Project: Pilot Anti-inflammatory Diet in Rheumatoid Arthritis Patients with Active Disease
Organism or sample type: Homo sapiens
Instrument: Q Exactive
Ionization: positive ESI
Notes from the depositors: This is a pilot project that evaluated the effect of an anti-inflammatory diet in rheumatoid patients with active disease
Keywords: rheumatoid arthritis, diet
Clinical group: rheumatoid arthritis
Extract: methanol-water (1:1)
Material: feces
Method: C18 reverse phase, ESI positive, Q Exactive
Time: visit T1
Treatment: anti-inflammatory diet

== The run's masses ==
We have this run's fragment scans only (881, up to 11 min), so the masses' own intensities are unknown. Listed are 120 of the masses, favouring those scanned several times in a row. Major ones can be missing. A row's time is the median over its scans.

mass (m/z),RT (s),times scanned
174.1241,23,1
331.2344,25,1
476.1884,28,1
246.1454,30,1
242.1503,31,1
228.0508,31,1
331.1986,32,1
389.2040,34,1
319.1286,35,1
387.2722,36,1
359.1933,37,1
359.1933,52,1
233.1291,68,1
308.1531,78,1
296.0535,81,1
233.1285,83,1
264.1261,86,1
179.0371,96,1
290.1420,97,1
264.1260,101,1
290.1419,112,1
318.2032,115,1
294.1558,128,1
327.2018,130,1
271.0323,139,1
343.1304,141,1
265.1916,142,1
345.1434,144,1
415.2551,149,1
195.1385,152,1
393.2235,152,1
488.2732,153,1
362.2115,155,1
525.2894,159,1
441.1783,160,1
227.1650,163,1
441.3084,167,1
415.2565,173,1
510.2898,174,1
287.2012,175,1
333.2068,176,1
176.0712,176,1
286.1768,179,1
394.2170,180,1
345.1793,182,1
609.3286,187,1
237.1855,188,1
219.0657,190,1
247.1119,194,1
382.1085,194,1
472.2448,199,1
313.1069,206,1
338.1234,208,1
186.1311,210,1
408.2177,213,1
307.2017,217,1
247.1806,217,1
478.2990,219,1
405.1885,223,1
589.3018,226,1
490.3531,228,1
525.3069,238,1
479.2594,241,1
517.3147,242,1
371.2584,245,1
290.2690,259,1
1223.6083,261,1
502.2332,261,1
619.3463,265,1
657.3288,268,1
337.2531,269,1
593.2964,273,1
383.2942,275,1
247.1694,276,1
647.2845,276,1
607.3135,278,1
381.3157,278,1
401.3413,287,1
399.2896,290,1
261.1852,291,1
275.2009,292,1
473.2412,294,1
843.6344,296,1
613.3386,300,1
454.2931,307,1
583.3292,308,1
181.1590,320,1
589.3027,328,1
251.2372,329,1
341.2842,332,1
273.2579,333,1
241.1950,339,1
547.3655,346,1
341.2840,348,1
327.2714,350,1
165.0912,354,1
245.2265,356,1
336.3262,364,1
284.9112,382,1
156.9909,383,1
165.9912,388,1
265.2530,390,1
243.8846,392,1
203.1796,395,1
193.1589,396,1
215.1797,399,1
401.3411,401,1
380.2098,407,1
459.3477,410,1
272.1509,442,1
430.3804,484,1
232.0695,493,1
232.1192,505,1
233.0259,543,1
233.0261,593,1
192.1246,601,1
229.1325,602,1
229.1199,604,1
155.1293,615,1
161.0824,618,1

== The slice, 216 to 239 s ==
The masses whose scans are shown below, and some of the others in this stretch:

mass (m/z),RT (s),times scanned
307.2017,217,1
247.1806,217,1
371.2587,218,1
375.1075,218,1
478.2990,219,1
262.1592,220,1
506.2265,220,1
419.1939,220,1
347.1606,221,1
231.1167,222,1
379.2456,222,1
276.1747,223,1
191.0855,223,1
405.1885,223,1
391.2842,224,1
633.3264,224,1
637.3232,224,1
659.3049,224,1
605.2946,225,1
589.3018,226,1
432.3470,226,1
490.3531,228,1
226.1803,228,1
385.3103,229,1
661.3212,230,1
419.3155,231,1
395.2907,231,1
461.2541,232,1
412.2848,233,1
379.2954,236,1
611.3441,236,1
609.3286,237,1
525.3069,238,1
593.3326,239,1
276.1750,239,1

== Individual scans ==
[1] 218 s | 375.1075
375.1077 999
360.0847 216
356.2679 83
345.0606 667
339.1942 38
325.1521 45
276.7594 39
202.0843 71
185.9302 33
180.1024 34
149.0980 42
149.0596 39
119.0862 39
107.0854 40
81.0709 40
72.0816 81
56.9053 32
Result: [M+H]+ of C19H18O8; a weak lead is skullcapflavone II, COc1cccc(O)c1-c1cc(=O)c2c(O)c(OC)c(OC)c(OC)c2o1 or something close to it.
Structure candidates for C19H18O8 [M+H]+, most likely first:
0.34 skullcapflavone II, COc1cccc(O)c1-c1cc(=O)c2c(O)c(OC)c(OC)c(OC)c2o1
0.08 Ternatin, COc1cc(-c2oc3c(OC)c(OC)cc(O)c3c(=O)c2OC)ccc1O
0.03 Calycopterin, COc1c(OC)c(O)c2c(=O)c(OC)c(-c3ccc(O)cc3)oc2c1OC
0.55 something else
Peak assignments:
375.1077: C19H19O8+ precursor
360.0847: C18H16O8+•
345.0606: C17H13O8+
149.0596: C9H9O2+
119.0862: C9H11+
107.0854: C8H11+
81.0709: C6H9+

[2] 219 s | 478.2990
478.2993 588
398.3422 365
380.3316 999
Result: Composition C27H44NO4S+; not identified further. Likely class: Steroids and steroid derivatives.
Peak assignments:
478.2993: C27H44NO4S+ precursor
398.3422: C27H44NO+
380.3316: C27H42N+

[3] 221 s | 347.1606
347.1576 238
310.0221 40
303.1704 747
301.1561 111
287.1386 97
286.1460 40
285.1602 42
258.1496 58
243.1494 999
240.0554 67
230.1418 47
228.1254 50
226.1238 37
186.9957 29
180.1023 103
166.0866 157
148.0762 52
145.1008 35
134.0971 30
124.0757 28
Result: Best ion formula, uncertain: C18H23N2O5+.
Peak assignments:
347.1576: C18H23N2O5+ precursor
303.1704: C17H23N2O3+
301.1561: C17H21N2O3+
287.1386: C16H19N2O3+
286.1460: C17H20NO3+
285.1602: C17H21N2O2+
258.1496: C16H20NO2+
243.1494: C15H19N2O+
180.1023: C10H14NO2+
166.0866: C9H12NO2+
148.0762: C9H10NO+

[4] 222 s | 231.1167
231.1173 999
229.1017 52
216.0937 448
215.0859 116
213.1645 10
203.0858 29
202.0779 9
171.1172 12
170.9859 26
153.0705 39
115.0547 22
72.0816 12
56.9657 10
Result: Composition C18H15+; not identified further. May be an in-source fragment.
Peak assignments:
231.1173: C18H15+ precursor
216.0937: C17H12+•
215.0859: C17H11+
203.0858: C16H11+
153.0705: C12H9+
115.0547: C9H7+

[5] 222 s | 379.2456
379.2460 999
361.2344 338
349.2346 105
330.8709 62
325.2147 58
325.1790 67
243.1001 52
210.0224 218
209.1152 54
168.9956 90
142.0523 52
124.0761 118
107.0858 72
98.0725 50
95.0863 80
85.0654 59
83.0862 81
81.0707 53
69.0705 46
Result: Neutral losses: CH2O to 349.2346, 3 H2O to 325.2147. By mass alone: 124.0761 C7H10NO+, 107.0858 C8H11+, 95.0863 C7H11+, 85.0654 C5H9O+, 83.0862 C6H11+, 81.0707 C6H9+, 69.0705 C5H9+. Formula: undetermined. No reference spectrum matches.

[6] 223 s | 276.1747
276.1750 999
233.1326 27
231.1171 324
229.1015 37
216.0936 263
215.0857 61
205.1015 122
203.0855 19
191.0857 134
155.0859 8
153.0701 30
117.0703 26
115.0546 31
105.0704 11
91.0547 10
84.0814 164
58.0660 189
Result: [M+H]+, C20H21N, CN(C)CCC=C1c2ccccc2C=Cc2ccccc21, cyclobenzaprine [level 2].
Peak assignments:
276.1750: C20H22N+ precursor
233.1326: C18H17+
231.1171: C18H15+
216.0936: C17H12+•
205.1015: C16H13+ (piece *C=C1c2ccccc2C=Cc2ccccc21)
203.0855: C16H11+ (piece *C=C1c2ccccc2C=Cc2ccccc21)
191.0857: C15H11+
155.0859: C12H11+
153.0701: C12H9+
117.0703: C9H9+
115.0546: C9H7+
105.0704: C8H9+
91.0547: C7H7+ benzyl/tropylium
84.0814: C5H10N+
58.0660: C3H8N+ dimethyliminium

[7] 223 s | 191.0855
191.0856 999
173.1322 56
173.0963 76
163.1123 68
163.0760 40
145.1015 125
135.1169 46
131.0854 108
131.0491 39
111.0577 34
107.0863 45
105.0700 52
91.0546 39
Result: Best ion formula, uncertain: C15H11+. May be an in-source fragment.

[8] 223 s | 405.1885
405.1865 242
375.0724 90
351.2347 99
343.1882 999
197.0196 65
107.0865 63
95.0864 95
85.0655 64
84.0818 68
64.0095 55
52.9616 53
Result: Best ion formula, uncertain: C20H30NaO7+.
Peak assignments:
405.1865: C20H30NaO7+ precursor
343.1882: C19H28NaO4+
107.0865: C8H11+
95.0864: C7H11+
85.0655: C5H9O+

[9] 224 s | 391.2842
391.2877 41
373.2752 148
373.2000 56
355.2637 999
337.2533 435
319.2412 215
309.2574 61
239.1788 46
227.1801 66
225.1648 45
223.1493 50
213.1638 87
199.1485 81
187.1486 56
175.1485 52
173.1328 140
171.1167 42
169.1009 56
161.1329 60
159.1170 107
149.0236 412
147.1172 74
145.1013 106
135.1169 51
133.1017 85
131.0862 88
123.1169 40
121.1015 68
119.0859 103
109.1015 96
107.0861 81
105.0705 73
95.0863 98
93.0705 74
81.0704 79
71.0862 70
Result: Composition C24H39O4+; not identified further. Likely class: Steroids and steroid derivatives.
Peak assignments:
391.2877: C24H39O4+ precursor
373.2752: C24H37O3+
355.2637: C24H35O2+
337.2533: C24H33O+
309.2574: C23H33+
227.1801: C17H23+
213.1638: C16H21+
199.1485: C15H19+
187.1486: C14H19+
175.1485: C13H19+
173.1328: C13H17+
171.1167: C13H15+
169.1009: C13H13+
161.1329: C12H17+
159.1170: C12H15+
149.0236: C8H5O3+
147.1172: C11H15+
145.1013: C11H13+
135.1169: C10H15+
133.1017: C10H13+
131.0862: C10H11+
123.1169: C9H15+
121.1015: C9H13+
119.0859: C9H11+
109.1015: C8H13+
107.0861: C8H11+
105.0705: C8H9+
95.0863: C7H11+
93.0705: C7H9+
81.0704: C6H9+
71.0862: C5H11+

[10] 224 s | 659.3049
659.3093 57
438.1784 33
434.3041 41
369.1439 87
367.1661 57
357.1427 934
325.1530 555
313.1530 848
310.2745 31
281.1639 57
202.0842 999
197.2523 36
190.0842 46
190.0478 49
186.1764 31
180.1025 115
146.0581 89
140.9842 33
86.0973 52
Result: Best ion formula, uncertain: C34H44N4NaO8+.
Peak assignments:
659.3093: C34H44N4NaO8+ precursor
367.1661: C21H23N2O4+
281.1639: C16H22N2NaO+
202.0842: C10H13NNaO2+
190.0842: C9H13NNaO2+
190.0478: C8H9NNaO3+
180.1025: C10H14NO2+
146.0581: C7H9NNaO+
86.0973: C5H12N+

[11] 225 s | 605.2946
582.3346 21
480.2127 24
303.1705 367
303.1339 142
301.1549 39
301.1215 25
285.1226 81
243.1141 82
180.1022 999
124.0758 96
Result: Composition C33H41N4O7+; not identified further.
Peak assignments:
303.1705: C17H23N2O3+
303.1339: C16H19N2O4+
243.1141: C14H15N2O2+
180.1022: C10H14NO2+
124.0758: C7H10NO+

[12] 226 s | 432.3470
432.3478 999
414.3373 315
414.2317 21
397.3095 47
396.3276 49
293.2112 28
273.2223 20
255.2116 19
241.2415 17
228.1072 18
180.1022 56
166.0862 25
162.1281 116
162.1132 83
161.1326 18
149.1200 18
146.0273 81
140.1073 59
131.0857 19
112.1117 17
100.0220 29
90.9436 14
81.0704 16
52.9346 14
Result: Likely formula C27H45NO3 ([M+H]+, ion C27H46NO3+). Likely class: Steroids and steroid derivatives.
Structure candidates for C27H45NO3 [M+H]+, most likely first:
0.06 CC1CNC2C(C)C3C(CC4C5CCC6CC(O)CCC6(C)C5CCC43C)OC2(O)C1
0.06 Peimine, CC1CCC2N(C1)CC1C3CC4C(CC(O)C5CC(O)CCC54C)C3CCC1C2(C)O
0.88 something else
Peak assignments:
432.3478: C27H46NO3+ precursor
414.3373: C27H44NO2+
397.3095: C27H41O2+
396.3276: C27H42NO+
293.2112: C18H29O3+
273.2223: C19H29O+
255.2116: C19H27+
180.1022: C10H14NO2+
166.0862: C9H12NO2+
162.1281: C11H16N+
162.1132: C7H16NO3+
161.1326: C12H17+
140.1073: C8H14NO+
131.0857: C10H11+
112.1117: C7H14N+
81.0704: C6H9+

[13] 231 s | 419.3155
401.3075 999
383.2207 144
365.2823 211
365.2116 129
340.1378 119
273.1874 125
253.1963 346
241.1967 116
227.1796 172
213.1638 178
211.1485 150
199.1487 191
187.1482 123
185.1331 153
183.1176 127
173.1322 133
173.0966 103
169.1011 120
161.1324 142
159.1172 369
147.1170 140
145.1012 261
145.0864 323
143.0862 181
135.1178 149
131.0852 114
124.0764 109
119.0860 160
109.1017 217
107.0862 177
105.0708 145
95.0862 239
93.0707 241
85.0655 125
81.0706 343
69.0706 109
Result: Composition C26H43O4+; not identified further. Likely class: Steroids and steroid derivatives.
Peak assignments:
401.3075: C26H41O3+
241.1967: C18H25+
227.1796: C17H23+
213.1638: C16H21+
211.1485: C16H19+
199.1487: C15H19+
187.1482: C14H19+
185.1331: C14H17+
183.1176: C14H15+
173.1322: C13H17+
173.0966: C12H13O+
169.1011: C13H13+
161.1324: C12H17+
159.1172: C12H15+
147.1170: C11H15+
145.1012: C11H13+
145.0864: C7H13O3+
143.0862: C11H11+
135.1178: C10H15+
131.0852: C10H11+
119.0860: C9H11+
109.1017: C8H13+
107.0862: C8H11+
105.0708: C8H9+
95.0862: C7H11+
93.0707: C7H9+
85.0655: C5H9O+
81.0706: C6H9+
69.0706: C5H9+

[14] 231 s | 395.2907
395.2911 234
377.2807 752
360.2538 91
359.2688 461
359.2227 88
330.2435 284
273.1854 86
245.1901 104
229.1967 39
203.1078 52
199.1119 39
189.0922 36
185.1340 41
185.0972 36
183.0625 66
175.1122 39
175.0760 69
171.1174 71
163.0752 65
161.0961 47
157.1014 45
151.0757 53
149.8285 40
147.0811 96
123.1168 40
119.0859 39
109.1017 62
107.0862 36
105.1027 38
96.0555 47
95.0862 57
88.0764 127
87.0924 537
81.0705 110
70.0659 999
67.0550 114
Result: Likely formula C22H38N2O4 ([M+H]+, ion C22H39N2O4+).
Peak assignments:
395.2911: C22H39N2O4+ precursor
377.2807: C22H37N2O3+
360.2538: C22H34NO3+
359.2688: C22H35N2O2+
330.2435: C21H32NO2+
245.1901: C17H25O+
203.1078: C13H15O2+
175.0760: C11H11O2+
171.1174: C13H15+
163.0752: C10H11O2+
161.0961: C11H13O+
157.1014: C12H13+
151.0757: C9H11O2+
147.0811: C10H11O+
123.1168: C9H15+
109.1017: C8H13+
95.0862: C7H11+
88.0764: C4H10NO+
87.0924: C4H11N2+
81.0705: C6H9+
70.0659: C4H8N+
67.0550: C5H7+

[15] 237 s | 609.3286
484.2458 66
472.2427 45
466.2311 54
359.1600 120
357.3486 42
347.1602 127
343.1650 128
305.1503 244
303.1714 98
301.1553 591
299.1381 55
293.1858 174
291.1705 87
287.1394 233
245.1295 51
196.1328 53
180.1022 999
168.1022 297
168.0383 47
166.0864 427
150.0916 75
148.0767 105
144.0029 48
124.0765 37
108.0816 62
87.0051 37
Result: Likely formula C33H44N4O7 ([M+H]+, ion C33H45N4O7+).
Peak assignments:
484.2458: C26H34N3O6+
359.1600: C19H23N2O5+
347.1602: C18H23N2O5+
343.1650: C19H23N2O4+
305.1503: C16H21N2O4+
303.1714: C17H23N2O3+
301.1553: C17H21N2O3+
293.1858: C16H25N2O3+
291.1705: C16H23N2O3+
287.1394: C16H19N2O3+
245.1295: C14H17N2O2+
180.1022: C10H14NO2+
168.1022: C9H14NO2+
166.0864: C9H12NO2+
150.0916: C9H12NO+
148.0767: C9H10NO+
108.0816: C7H10N+

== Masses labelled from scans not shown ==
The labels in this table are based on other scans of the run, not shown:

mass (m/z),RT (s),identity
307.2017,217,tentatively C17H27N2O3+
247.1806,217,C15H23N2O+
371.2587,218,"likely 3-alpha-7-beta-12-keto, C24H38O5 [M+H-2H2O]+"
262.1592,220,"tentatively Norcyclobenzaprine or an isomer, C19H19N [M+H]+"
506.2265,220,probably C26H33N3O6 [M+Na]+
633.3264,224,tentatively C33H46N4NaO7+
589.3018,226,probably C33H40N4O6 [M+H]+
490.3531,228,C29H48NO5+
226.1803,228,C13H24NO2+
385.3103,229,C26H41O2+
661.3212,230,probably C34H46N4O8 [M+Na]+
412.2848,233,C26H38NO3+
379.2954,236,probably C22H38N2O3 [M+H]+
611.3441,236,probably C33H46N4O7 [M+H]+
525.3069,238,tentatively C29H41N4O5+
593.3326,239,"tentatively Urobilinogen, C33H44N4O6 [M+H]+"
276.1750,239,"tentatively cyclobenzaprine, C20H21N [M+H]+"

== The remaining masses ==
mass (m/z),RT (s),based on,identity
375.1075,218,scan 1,"tentatively skullcapflavone II or an isomer, C19H18O8 [M+H]+"
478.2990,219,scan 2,C27H44NO4S+
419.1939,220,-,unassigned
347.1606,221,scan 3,tentatively C18H23N2O5+
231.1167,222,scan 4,C18H15+
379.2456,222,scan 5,unassigned
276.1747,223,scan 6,"putatively cyclobenzaprine, C20H21N [M+H]+"
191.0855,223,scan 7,tentatively C15H11+
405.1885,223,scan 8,tentatively C20H30NaO7+
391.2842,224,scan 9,C24H39O4+
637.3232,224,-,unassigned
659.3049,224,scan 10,tentatively C34H44N4NaO8+
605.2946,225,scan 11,C33H41N4O7+
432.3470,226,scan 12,probably C27H45NO3 [M+H]+
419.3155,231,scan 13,C26H43O4+
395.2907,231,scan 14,probably C22H38N2O4 [M+H]+
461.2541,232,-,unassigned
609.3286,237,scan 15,probably C33H44N4O7 [M+H]+